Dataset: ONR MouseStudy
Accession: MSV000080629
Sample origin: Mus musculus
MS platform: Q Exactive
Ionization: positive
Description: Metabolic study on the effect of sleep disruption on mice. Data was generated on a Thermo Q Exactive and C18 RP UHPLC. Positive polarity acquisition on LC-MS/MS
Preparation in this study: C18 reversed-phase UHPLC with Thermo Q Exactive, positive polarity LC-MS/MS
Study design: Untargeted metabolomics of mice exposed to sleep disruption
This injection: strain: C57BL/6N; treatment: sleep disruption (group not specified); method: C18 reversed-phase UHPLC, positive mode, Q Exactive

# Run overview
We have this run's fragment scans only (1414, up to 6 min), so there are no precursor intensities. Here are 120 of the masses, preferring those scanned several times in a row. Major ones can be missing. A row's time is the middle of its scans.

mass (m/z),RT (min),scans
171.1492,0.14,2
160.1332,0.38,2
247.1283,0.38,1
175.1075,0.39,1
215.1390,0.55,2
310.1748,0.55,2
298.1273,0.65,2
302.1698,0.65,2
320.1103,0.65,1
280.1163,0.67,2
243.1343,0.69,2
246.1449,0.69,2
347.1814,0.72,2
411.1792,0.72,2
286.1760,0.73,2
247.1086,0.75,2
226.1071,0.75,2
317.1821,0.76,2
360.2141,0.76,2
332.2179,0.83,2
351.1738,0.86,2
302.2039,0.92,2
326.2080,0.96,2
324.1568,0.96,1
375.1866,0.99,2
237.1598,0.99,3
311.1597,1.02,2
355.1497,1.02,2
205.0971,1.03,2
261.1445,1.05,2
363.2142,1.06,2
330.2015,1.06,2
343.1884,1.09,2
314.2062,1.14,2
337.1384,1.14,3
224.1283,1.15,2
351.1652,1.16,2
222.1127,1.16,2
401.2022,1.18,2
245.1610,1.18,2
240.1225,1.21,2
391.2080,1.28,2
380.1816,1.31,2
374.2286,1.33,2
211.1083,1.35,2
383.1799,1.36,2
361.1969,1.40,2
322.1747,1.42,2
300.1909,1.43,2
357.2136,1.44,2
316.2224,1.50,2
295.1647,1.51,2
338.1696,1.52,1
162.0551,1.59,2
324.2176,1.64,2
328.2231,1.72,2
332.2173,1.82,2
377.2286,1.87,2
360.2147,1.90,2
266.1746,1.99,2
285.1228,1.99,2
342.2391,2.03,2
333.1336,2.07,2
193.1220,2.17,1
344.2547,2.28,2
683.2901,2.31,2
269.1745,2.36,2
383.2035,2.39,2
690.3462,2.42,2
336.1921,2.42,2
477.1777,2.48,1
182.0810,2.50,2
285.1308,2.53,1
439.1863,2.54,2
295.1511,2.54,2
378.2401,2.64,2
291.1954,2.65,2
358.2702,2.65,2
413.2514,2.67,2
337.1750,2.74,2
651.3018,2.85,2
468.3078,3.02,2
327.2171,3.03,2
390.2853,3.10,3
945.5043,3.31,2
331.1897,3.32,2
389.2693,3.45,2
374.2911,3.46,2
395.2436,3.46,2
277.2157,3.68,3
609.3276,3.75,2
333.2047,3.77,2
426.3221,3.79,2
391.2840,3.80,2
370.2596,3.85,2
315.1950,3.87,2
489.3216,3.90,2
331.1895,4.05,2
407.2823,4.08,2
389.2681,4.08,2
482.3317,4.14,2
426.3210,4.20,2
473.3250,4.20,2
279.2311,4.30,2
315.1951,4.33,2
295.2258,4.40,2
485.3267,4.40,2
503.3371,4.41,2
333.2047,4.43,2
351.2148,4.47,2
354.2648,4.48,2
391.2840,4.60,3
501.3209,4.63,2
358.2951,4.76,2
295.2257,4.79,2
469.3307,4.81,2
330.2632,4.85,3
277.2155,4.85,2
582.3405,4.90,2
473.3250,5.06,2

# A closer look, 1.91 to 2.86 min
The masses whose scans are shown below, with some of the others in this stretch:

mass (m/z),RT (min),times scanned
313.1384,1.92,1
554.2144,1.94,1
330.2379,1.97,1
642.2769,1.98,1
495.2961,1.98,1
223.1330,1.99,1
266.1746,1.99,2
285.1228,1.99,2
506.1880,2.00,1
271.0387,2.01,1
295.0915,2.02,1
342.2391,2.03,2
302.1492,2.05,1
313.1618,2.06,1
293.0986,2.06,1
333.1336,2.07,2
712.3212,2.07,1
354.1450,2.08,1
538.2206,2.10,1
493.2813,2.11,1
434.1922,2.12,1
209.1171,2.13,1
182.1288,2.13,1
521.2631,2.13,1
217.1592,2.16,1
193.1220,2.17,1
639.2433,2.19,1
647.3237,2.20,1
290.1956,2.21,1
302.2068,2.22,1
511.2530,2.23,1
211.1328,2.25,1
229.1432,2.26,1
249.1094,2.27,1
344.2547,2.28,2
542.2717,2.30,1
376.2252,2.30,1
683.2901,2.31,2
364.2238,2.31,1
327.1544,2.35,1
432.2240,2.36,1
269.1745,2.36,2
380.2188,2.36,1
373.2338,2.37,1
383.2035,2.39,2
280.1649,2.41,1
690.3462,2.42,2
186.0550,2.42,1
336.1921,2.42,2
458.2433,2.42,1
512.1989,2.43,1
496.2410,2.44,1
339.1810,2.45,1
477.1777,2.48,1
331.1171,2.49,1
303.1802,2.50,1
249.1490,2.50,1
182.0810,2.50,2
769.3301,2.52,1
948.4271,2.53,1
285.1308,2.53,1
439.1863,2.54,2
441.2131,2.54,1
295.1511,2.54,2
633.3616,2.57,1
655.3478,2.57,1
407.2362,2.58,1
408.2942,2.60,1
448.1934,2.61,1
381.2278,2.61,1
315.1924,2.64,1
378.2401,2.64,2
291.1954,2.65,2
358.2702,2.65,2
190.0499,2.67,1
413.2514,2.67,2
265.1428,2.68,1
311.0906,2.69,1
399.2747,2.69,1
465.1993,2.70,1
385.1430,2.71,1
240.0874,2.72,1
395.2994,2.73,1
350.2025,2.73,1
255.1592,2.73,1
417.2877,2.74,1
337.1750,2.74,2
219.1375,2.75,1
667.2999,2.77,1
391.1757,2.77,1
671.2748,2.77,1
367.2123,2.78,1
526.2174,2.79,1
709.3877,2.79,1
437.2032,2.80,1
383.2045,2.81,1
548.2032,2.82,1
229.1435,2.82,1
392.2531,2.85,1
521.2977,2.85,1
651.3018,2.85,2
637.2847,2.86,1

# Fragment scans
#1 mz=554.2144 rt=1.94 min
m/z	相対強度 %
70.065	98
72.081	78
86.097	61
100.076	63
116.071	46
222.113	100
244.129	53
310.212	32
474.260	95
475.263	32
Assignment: Best ion formula, uncertain: C25H36N3O9S+. Another ion of the same compound would help confirm this.
Peaks:
- 474.260 C25H36N3O6+ (SO3 lost)
- 310.212 C16H28N3O3+
- 244.129 C10H18N3O4+
- 222.113 C12H16NO3+
- 116.071 C5H10NO2+
- 100.076 C5H10NO+
- 86.097 C5H12N+
- 72.081 C4H10N+
- 70.065 C4H8N+

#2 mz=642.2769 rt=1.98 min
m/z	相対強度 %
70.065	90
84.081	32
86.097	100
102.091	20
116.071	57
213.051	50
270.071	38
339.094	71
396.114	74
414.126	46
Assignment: Small ions: 116.071 C5H10NO2+, 86.097 C5H12N+, 84.081 C5H10N+, 70.065 C4H8N+. Formula: undetermined. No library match.

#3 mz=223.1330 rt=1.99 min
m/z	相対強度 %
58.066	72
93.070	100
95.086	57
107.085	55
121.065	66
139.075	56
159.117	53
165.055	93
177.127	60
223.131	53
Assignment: Precursor loses CH2O2 to 177.127, CH2O2 + H2O to 159.117. Small ions: 159.117 C12H15+, 107.085 C8H11+, 95.086 C7H11+, 93.070 C7H9+, 58.066 C3H8N+. Formula: undetermined. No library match.

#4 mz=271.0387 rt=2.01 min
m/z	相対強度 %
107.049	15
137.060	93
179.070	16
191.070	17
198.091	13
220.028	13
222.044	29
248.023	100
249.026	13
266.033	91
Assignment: Formula: undetermined. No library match.

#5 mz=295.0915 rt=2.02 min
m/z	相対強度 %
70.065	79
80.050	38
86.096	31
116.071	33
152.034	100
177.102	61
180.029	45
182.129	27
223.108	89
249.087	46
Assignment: Ion C13H15N2O6+, likely [M+H]+ of C13H14N2O6; structure open.
Peaks:
- 249.087 C12H13N2O4+ (CH2O2 lost)
- 223.108 C11H15N2O3+ (C2O3 lost)
- 180.029 C8H6NO4+
- 177.102 C10H13N2O+
- 152.034 C7H6NO3+
- 116.071 C5H10NO2+
- 80.050 C5H6N+
- 70.065 C4H8N+

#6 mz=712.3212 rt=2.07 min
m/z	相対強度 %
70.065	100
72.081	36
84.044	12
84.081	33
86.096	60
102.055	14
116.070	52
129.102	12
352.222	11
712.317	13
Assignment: Ion C30H51N5NaO11S+, likely [M+Na]+ of C30H51N5O11S; structure open. Another ion of the same compound would help confirm this.
Peaks:
- 712.317 C30H51N5NaO11S+ precursor
- 129.102 C6H13N2O+
- 116.070 C5H10NO2+
- 102.055 C4H8NO2+
- 86.096 C5H12N+
- 84.081 C5H10N+
- 84.044 C4H6NO+
- 72.081 C4H10N+
- 70.065 C4H8N+

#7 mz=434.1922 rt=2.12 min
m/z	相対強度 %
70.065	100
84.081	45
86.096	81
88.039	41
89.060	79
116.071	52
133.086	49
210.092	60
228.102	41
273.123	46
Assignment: Best ion formula, uncertain: C21H28N3O7+.
Peaks:
- 273.123 C15H17N2O3+
- 228.102 C14H14NO2+
- 210.092 C14H12NO+
- 133.086 C6H13O3+
- 116.071 C5H10NO2+
- 89.060 C4H9O2+
- 88.039 C3H6NO2+
- 86.096 C5H12N+
- 84.081 C5H10N+
- 70.065 C4H8N+

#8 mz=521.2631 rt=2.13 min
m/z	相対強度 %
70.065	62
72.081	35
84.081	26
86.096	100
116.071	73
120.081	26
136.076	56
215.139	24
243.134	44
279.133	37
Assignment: Small ions: 120.081 C8H10N+, 116.071 C5H10NO2+, 86.096 C5H12N+, 84.081 C5H10N+, 72.081 C4H10N+, 70.065 C4H8N+. Formula: undetermined. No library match.

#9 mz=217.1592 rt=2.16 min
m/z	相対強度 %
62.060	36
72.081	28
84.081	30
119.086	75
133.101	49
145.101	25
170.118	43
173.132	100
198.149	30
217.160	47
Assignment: Small ions: 173.132 C13H17+, 145.101 C11H13+, 133.101 C10H13+, 119.086 C9H11+. Formula: undetermined. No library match.

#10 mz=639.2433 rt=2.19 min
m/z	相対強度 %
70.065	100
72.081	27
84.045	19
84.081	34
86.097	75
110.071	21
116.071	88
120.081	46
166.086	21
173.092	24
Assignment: Small ions: 120.081 C8H10N+, 116.071 C5H10NO2+, 86.097 C5H12N+, 84.081 C5H10N+, 84.045 C4H6NO+, 72.081 C4H10N+, 70.065 C4H8N+. Formula: undetermined. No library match.

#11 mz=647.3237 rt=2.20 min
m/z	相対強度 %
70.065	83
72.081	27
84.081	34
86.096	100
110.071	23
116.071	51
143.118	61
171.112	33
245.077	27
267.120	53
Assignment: Ion C27H47N6O12+, likely [M+H]+ of C27H46N6O12; structure open.
Peaks:
- 267.120 C10H15N6O3+
- 171.112 C8H15N2O2+
- 143.118 C7H15N2O+
- 116.071 C5H10NO2+
- 110.071 C5H8N3+
- 86.096 C5H12N+
- 84.081 C5H10N+
- 72.081 C4H10N+
- 70.065 C4H8N+

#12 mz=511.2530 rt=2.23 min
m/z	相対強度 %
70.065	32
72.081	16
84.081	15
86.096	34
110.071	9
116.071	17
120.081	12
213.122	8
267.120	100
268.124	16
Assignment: Small ions: 120.081 C8H10N+, 116.071 C5H10NO2+, 86.096 C5H12N+, 84.081 C5H10N+, 72.081 C4H10N+, 70.065 C4H8N+. Formula: undetermined. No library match.

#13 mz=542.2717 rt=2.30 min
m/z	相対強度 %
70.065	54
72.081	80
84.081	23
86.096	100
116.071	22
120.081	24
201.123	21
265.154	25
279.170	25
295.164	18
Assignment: Ion C25H40N3O10+, likely [M+H]+ of C25H39N3O10; structure open.
Ranked candidates for C25H39N3O10 [M+H]+:
- CCC(C)C(NC(=O)C(NCC(=O)C(O)C(O)C(O)CO)C(C)O)C(=O)NC(Cc1ccccc1)C(=O)O (in silico) 0.17
- other 0.83
Peaks:
- 295.164 C15H23N2O4+
- 279.170 C15H23N2O3+
- 265.154 C14H21N2O3+
- 201.123 C9H17N2O3+
- 120.081 C8H10N+
- 116.071 C5H10NO2+
- 86.096 C5H12N+
- 84.081 C5H10N+
- 72.081 C4H10N+
- 70.065 C4H8N+

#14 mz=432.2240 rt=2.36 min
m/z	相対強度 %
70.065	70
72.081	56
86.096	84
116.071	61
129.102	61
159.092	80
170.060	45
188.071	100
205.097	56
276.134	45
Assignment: Best ion formula, uncertain: C21H30N5O5+.
Peaks:
- 276.134 C14H18N3O3+
- 205.097 C11H13N2O2+
- 188.071 C11H10NO2+
- 170.060 C11H8NO+
- 159.092 C10H11N2+
- 129.102 C6H13N2O+
- 116.071 C5H10NO2+
- 86.096 C5H12N+
- 72.081 C4H10N+
- 70.065 C4H8N+

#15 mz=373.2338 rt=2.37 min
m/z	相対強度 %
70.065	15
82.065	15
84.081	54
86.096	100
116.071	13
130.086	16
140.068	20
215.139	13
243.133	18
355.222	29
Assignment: Best ion formula, uncertain: C18H33N2O6+.
Peaks:
- 355.222 C18H31N2O5+ (H2O lost)
- 243.133 C11H19N2O4+
- 215.139 C10H19N2O3+
- 130.086 C6H12NO2+
- 116.071 C5H10NO2+
- 86.096 C5H12N+
- 84.081 C5H10N+
- 82.065 C5H8N+
- 70.065 C4H8N+

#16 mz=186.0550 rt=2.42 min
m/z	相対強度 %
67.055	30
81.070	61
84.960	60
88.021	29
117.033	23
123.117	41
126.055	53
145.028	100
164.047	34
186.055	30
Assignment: Probably not a sample metabolite as such: calcium adduct ion, CaC5H12N3O2+.

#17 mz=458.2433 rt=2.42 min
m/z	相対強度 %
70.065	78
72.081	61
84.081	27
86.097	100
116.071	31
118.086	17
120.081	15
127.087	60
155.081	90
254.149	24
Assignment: Small ions: 120.081 C8H10N+, 118.086 C5H12NO2+, 116.071 C5H10NO2+, 86.097 C5H12N+, 84.081 C5H10N+, 72.081 C4H10N+, 70.065 C4H8N+. Ranked ion formulas (unconfirmed): C28H32N3O3+, score 0.38. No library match.

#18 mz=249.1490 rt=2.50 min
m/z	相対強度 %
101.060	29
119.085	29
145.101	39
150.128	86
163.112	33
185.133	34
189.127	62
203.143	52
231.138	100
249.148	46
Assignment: Precursor loses H2O to 231.138, CH2O2 to 203.143, C2H4O2 to 189.127, CH2O2 + H2O to 185.133. Small ions: 145.101 C11H13+, 119.085 C9H11+, 101.060 C5H9O2+. Formula: undetermined. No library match.

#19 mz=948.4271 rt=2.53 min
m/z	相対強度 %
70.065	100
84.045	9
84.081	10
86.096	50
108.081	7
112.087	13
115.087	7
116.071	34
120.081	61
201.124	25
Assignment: Small ions: 120.081 C8H10N+, 116.071 C5H10NO2+, 115.087 C5H11N2O+, 108.081 C7H10N+, 86.096 C5H12N+, 84.081 C5H10N+, 84.045 C4H6NO+, 70.065 C4H8N+. Formula: undetermined. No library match.

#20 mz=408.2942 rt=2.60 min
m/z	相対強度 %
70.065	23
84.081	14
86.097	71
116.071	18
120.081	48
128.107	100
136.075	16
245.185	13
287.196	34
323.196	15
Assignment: Small ions: 120.081 C8H10N+, 116.071 C5H10NO2+, 86.097 C5H12N+, 84.081 C5H10N+, 70.065 C4H8N+. Ranked ion formulas (unconfirmed): C20H42NO7+, score 0.25. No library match.

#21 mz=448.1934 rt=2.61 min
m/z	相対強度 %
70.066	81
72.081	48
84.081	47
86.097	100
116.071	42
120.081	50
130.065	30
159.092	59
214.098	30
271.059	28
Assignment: Small ions: 159.092 C10H11N2+, 130.065 C9H8N+, 120.081 C8H10N+, 116.071 C5H10NO2+, 86.097 C5H12N+, 84.081 C5H10N+, 72.081 C4H10N+, 70.066 C4H8N+. Ranked ion formulas (unconfirmed): C18H30N3O10+, score 0.12. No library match.

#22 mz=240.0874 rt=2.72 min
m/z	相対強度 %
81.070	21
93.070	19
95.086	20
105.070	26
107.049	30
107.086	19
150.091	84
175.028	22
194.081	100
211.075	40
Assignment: Best ion formula, uncertain: C11H14NO5+. This scan alone may not settle the call.
Peaks:
- 194.081 C10H12NO3+ (CH2O2 lost)
- 150.091 C9H12NO+ (C2H2O4 lost)
- 107.086 C8H11+
- 107.049 C7H7O+
- 105.070 C8H9+
- 95.086 C7H11+
- 93.070 C7H9+
- 81.070 C6H9+

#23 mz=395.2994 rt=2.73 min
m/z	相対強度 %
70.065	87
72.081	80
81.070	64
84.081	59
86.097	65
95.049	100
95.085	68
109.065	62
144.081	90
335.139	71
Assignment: Small ions: 144.081 C10H10N+, 95.085 C7H11+, 86.097 C5H12N+, 84.081 C5H10N+, 81.070 C6H9+, 72.081 C4H10N+, 70.065 C4H8N+. Formula: undetermined. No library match.

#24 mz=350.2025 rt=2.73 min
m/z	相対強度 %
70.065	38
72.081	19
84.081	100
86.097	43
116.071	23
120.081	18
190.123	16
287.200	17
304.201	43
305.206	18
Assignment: Best ion formula, uncertain: C16H29N3NaO4+. This spectrum alone may not be enough to confirm it.
Peaks:
- 304.201 C15H27N3NaO2+ (CH2O2 lost)
- 190.123 C12H16NO+
- 120.081 C8H10N+
- 116.071 C5H10NO2+
- 86.097 C5H12N+
- 84.081 C5H10N+
- 72.081 C4H10N+
- 70.065 C4H8N+

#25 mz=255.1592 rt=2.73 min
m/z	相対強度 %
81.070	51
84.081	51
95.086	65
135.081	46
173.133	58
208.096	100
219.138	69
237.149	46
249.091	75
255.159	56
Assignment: Precursor loses H2O to 237.149, 2 H2O to 219.138. Small ions: 135.081 C9H11O+, 95.086 C7H11+, 84.081 C5H10N+, 81.070 C6H9+. Formula: undetermined. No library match.

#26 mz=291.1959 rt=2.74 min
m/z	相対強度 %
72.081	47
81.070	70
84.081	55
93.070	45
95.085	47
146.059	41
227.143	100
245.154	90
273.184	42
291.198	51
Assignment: Precursor loses H2O to 273.184, C2H6O to 245.154. Small ions: 95.085 C7H11+, 93.070 C7H9+, 84.081 C5H10N+, 81.070 C6H9+, 72.081 C4H10N+. Formula: undetermined. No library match.

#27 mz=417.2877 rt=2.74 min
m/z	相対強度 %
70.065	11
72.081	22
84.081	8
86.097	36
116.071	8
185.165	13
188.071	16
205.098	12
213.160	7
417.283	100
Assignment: Small ions: 116.071 C5H10NO2+, 86.097 C5H12N+, 84.081 C5H10N+, 72.081 C4H10N+, 70.065 C4H8N+. Ranked ion formulas (unconfirmed): C21H42N2O4P+, score 0.13. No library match.

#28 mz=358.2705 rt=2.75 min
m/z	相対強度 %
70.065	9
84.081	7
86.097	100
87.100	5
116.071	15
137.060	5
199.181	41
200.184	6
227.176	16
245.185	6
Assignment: Ion C18H36N3O4+, likely [M+H]+ of C18H35N3O4; structure open.
Ranked candidates for C18H35N3O4 [M+H]+:
- Leu-leu-leu, CC(C)CC(N)C(=O)NC(CC(C)C)C(=O)NC(CC(C)C)C(=O)O 0.15
- Ile-Ile-Ile, CCC(C)C(N)C(=O)NC(C(=O)NC(C(=O)O)C(C)CC)C(C)CC 0.04
- other 0.81
Peaks:
- 245.185 C12H25N2O3+
- 227.176 C12H23N2O2+
- 199.181 C11H23N2O+
- 137.060 C8H9O2+
- 116.071 C5H10NO2+
- 86.097 C5H12N+
- 84.081 C5H10N+
- 70.065 C4H8N+

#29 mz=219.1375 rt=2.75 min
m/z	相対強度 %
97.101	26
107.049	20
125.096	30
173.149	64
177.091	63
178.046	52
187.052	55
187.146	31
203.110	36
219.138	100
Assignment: Precursor loses C3H6 to 177.091. Small ions: 107.049 C7H7O+, 97.101 C7H13+. Formula: undetermined. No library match.

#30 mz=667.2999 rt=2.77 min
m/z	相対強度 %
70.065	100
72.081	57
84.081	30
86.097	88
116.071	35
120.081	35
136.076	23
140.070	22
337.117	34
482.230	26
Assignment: Best ion formula, uncertain: C34H43N4O10+. This scan alone may not settle the call.
Ranked candidates for C34H42N4O10 [M+H]+:
- Cc1c(C=O)[nH]c(Cc2[nH]c3c(c2C)C(=O)C(C(=O)O)C3c2[nH]c(CC3NC(=O)C(C(O)CO)C3C)c(C)c2CCC(=O)O)c1CCO (in silico) 0.07
- COC(=O)C1C(=O)C2=C(C)C(CC3NC(=O)C(C)=C3CCO)=NC2C1c1[nH]c(CC2NC(=O)C(C(O)CO)=C2C)c(C)c1CCC(=O)O 0.03
- other 0.90
Peaks:
- 337.117 C19H17N2O4+
- 140.070 C7H10NO2+
- 136.076 C8H10NO+
- 120.081 C8H10N+
- 116.071 C5H10NO2+
- 86.097 C5H12N+
- 84.081 C5H10N+
- 72.081 C4H10N+
- 70.065 C4H8N+

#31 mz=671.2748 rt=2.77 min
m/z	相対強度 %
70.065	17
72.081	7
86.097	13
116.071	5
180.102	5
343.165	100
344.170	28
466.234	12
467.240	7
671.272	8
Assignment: Small ions: 116.071 C5H10NO2+, 86.097 C5H12N+, 72.081 C4H10N+, 70.065 C4H8N+. Formula: undetermined. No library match.

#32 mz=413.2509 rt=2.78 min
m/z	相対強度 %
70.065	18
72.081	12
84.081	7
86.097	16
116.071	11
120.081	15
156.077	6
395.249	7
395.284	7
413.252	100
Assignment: Small ions: 120.081 C8H10N+, 116.071 C5H10NO2+, 86.097 C5H12N+, 84.081 C5H10N+, 72.081 C4H10N+, 70.065 C4H8N+. Formula: undetermined. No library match.

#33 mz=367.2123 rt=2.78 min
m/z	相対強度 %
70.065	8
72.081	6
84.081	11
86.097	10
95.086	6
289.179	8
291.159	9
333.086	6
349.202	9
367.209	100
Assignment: Precursor loses H2O to 349.202. Ranked ion formulas (unconfirmed): C21H27N4O2+, score 0.87. If right, neutral C21H26N4O2, [M+H]+. If C21H27N4O2+: peaks explained: 349.202 C21H25N4O+, 291.159 C18H19N4+, 95.086 C7H11+, 86.097 C5H12N+, 84.081 C5H10N+, 72.081 C4H10N+, 70.065 C4H8N+. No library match.

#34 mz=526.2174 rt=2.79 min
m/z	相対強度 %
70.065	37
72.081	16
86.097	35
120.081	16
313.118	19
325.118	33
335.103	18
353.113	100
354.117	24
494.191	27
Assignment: Best ion formula, uncertain: C27H32N3O8+.
Peaks:
- 494.191 C26H28N3O7+ (CH4O lost)
- 353.113 C19H17N2O5+
- 335.103 C19H15N2O4+
- 325.118 C18H17N2O4+
- 313.118 C17H17N2O4+
- 120.081 C8H10N+
- 86.097 C5H12N+
- 72.081 C4H10N+
- 70.065 C4H8N+

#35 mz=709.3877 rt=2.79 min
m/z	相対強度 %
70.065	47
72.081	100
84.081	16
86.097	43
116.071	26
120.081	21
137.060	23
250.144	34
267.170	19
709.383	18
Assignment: Small ions: 120.081 C8H10N+, 116.071 C5H10NO2+, 86.097 C5H12N+, 84.081 C5H10N+, 72.081 C4H10N+, 70.065 C4H8N+. Formula: undetermined. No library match.

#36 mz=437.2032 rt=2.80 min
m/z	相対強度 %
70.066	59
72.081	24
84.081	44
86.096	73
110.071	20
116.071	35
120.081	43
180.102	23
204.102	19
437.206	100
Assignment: Ion C23H30N2NaO5+, likely [M+Na]+ of C23H30N2O5; structure open. Another ion of the same compound would help confirm this.
Peaks:
- 437.206 C23H30N2NaO5+ precursor
- 204.102 C12H14NO2+
- 180.102 C10H14NO2+
- 120.081 C8H10N+
- 116.071 C5H10NO2+
- 86.096 C5H12N+
- 84.081 C5H10N+
- 72.081 C4H10N+
- 70.066 C4H8N+

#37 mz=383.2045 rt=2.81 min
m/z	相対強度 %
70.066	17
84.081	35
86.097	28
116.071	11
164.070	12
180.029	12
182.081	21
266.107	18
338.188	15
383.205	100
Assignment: Small ions: 116.071 C5H10NO2+, 86.097 C5H12N+, 84.081 C5H10N+, 70.066 C4H8N+. Formula: undetermined. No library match.

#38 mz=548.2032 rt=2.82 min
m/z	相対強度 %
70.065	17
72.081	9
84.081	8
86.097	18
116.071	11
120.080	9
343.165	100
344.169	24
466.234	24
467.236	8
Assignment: Ion C29H30N3O8+, likely [M+H]+ of C29H29N3O8; structure open. This scan alone may not settle the call.
Ranked candidates for C29H29N3O8 [M+H]+:
- CC(=O)NC1Cc2ccc(cc2)Oc2cc(ccc2O)CC(C(=O)O)N=C(O)C(Cc2ccc(O)cc2)N=C1O 0.13
- CC(=O)NC1Cc2cccc(c2)Oc2cc(ccc2O)CC(C(=O)O)NC(=O)C(Cc2ccc(O)cc2)NC1=O 0.11
- other 0.76
Peaks:
- 343.165 C19H23N2O4+
- 120.080 C8H10N+
- 116.071 C5H10NO2+
- 86.097 C5H12N+
- 84.081 C5H10N+
- 72.081 C4H10N+
- 70.065 C4H8N+

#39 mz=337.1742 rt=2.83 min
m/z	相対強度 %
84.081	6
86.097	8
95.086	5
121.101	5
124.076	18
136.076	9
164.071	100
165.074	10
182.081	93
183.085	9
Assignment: Best ion formula, uncertain: C17H25N2O5+. This scan alone may not settle the call.
Peaks:
- 182.081 C9H12NO3+
- 164.071 C9H10NO2+
- 136.076 C8H10NO+
- 124.076 C7H10NO+
- 121.101 C9H13+
- 95.086 C7H11+
- 86.097 C5H12N+
- 84.081 C5H10N+

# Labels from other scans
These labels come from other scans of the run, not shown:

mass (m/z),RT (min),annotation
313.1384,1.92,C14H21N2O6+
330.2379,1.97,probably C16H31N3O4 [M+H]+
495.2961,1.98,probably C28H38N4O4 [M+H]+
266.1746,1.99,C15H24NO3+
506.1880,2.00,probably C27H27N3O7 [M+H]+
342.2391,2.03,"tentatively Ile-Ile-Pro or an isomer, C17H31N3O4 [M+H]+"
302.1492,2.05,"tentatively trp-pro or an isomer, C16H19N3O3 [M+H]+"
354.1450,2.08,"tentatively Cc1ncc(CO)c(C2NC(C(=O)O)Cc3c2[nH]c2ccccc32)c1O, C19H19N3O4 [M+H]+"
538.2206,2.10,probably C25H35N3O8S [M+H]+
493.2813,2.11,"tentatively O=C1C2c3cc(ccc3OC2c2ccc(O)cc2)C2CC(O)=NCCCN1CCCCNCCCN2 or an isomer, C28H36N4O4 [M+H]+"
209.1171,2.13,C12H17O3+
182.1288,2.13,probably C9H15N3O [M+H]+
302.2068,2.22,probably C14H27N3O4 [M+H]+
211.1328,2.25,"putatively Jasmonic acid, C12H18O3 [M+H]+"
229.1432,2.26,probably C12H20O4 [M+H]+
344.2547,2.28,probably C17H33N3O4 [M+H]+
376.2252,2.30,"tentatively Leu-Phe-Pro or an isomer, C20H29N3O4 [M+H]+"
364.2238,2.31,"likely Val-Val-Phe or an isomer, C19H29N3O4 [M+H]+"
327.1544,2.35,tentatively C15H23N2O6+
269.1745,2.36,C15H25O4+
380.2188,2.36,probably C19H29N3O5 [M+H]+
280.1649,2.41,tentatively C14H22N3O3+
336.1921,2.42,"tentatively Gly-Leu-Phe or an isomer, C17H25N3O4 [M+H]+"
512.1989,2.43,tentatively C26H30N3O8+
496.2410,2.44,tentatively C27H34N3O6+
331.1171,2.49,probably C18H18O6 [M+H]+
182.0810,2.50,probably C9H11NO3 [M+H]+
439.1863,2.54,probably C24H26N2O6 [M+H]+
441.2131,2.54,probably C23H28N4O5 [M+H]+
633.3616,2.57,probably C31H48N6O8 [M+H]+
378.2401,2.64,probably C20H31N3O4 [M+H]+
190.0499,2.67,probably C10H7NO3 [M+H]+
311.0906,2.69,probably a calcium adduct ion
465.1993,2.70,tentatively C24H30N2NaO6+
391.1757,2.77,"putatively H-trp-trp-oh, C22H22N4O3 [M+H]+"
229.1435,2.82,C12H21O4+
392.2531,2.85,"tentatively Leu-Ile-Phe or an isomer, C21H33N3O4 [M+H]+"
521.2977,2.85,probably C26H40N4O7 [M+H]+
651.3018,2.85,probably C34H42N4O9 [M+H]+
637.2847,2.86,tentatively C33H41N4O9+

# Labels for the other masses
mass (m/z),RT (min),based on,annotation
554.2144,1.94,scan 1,tentatively C25H36N3O9S+
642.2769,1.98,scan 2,unknown
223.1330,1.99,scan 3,unknown
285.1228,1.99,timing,probably [M+H-NH3]+ of the molecule that gives 302.1492 (tentatively trp-pro or an isomer)
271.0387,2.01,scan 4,unknown
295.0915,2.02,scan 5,probably C13H14N2O6 [M+H]+
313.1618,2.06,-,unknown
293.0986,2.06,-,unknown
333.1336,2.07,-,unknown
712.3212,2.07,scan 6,probably C30H51N5O11S [M+Na]+
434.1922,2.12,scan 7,tentatively C21H28N3O7+
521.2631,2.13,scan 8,unknown
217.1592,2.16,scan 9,unknown
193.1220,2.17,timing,probably [M+H-H2O]+ of the molecule that gives 211.1328 (putatively Jasmonic acid)
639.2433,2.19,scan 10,unknown
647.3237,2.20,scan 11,probably C27H46N6O12 [M+H]+
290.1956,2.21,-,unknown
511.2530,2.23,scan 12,unknown
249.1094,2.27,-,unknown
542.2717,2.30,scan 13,probably C25H39N3O10 [M+H]+
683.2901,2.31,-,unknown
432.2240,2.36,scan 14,tentatively C21H30N5O5+
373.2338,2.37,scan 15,tentatively C18H33N2O6+
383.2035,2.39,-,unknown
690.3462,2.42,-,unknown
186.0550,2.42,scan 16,probably a calcium adduct ion
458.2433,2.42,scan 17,unknown
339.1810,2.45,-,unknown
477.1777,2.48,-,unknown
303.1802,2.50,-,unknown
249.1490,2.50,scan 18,unknown
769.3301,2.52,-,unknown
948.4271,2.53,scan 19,unknown
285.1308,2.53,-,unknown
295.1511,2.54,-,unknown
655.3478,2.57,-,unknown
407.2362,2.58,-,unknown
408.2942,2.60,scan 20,unknown
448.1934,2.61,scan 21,unknown
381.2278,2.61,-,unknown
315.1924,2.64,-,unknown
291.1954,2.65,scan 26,unknown
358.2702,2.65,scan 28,probably C18H35N3O4 [M+H]+
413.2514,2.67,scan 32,unknown
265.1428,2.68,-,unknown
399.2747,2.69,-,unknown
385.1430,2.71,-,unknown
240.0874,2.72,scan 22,tentatively C11H14NO5+
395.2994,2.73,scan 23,unknown
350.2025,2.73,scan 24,tentatively C16H29N3NaO4+
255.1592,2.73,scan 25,unknown
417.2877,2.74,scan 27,unknown
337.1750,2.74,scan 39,tentatively C17H25N2O5+
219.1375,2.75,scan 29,unknown
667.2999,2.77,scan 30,tentatively C34H43N4O10+
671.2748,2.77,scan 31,unknown
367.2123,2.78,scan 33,unknown
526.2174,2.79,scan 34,tentatively C27H32N3O8+
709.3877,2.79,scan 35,unknown
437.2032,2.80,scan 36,probably C23H30N2O5 [M+Na]+
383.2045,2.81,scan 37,unknown
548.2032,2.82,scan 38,probably C29H29N3O8 [M+H]+

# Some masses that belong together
- At 2.05 min, 2 masses probably come from one molecule, tentatively trp-pro or an isomer (C16H19N3O3): 302.1492 [M+H]+ and 285.1228 [M+H-NH3]+.
- At 2.25 min, 2 masses probably come from one molecule, putatively Jasmonic acid (C12H18O3): 211.1328 [M+H]+ and 193.1220 [M+H-H2O]+.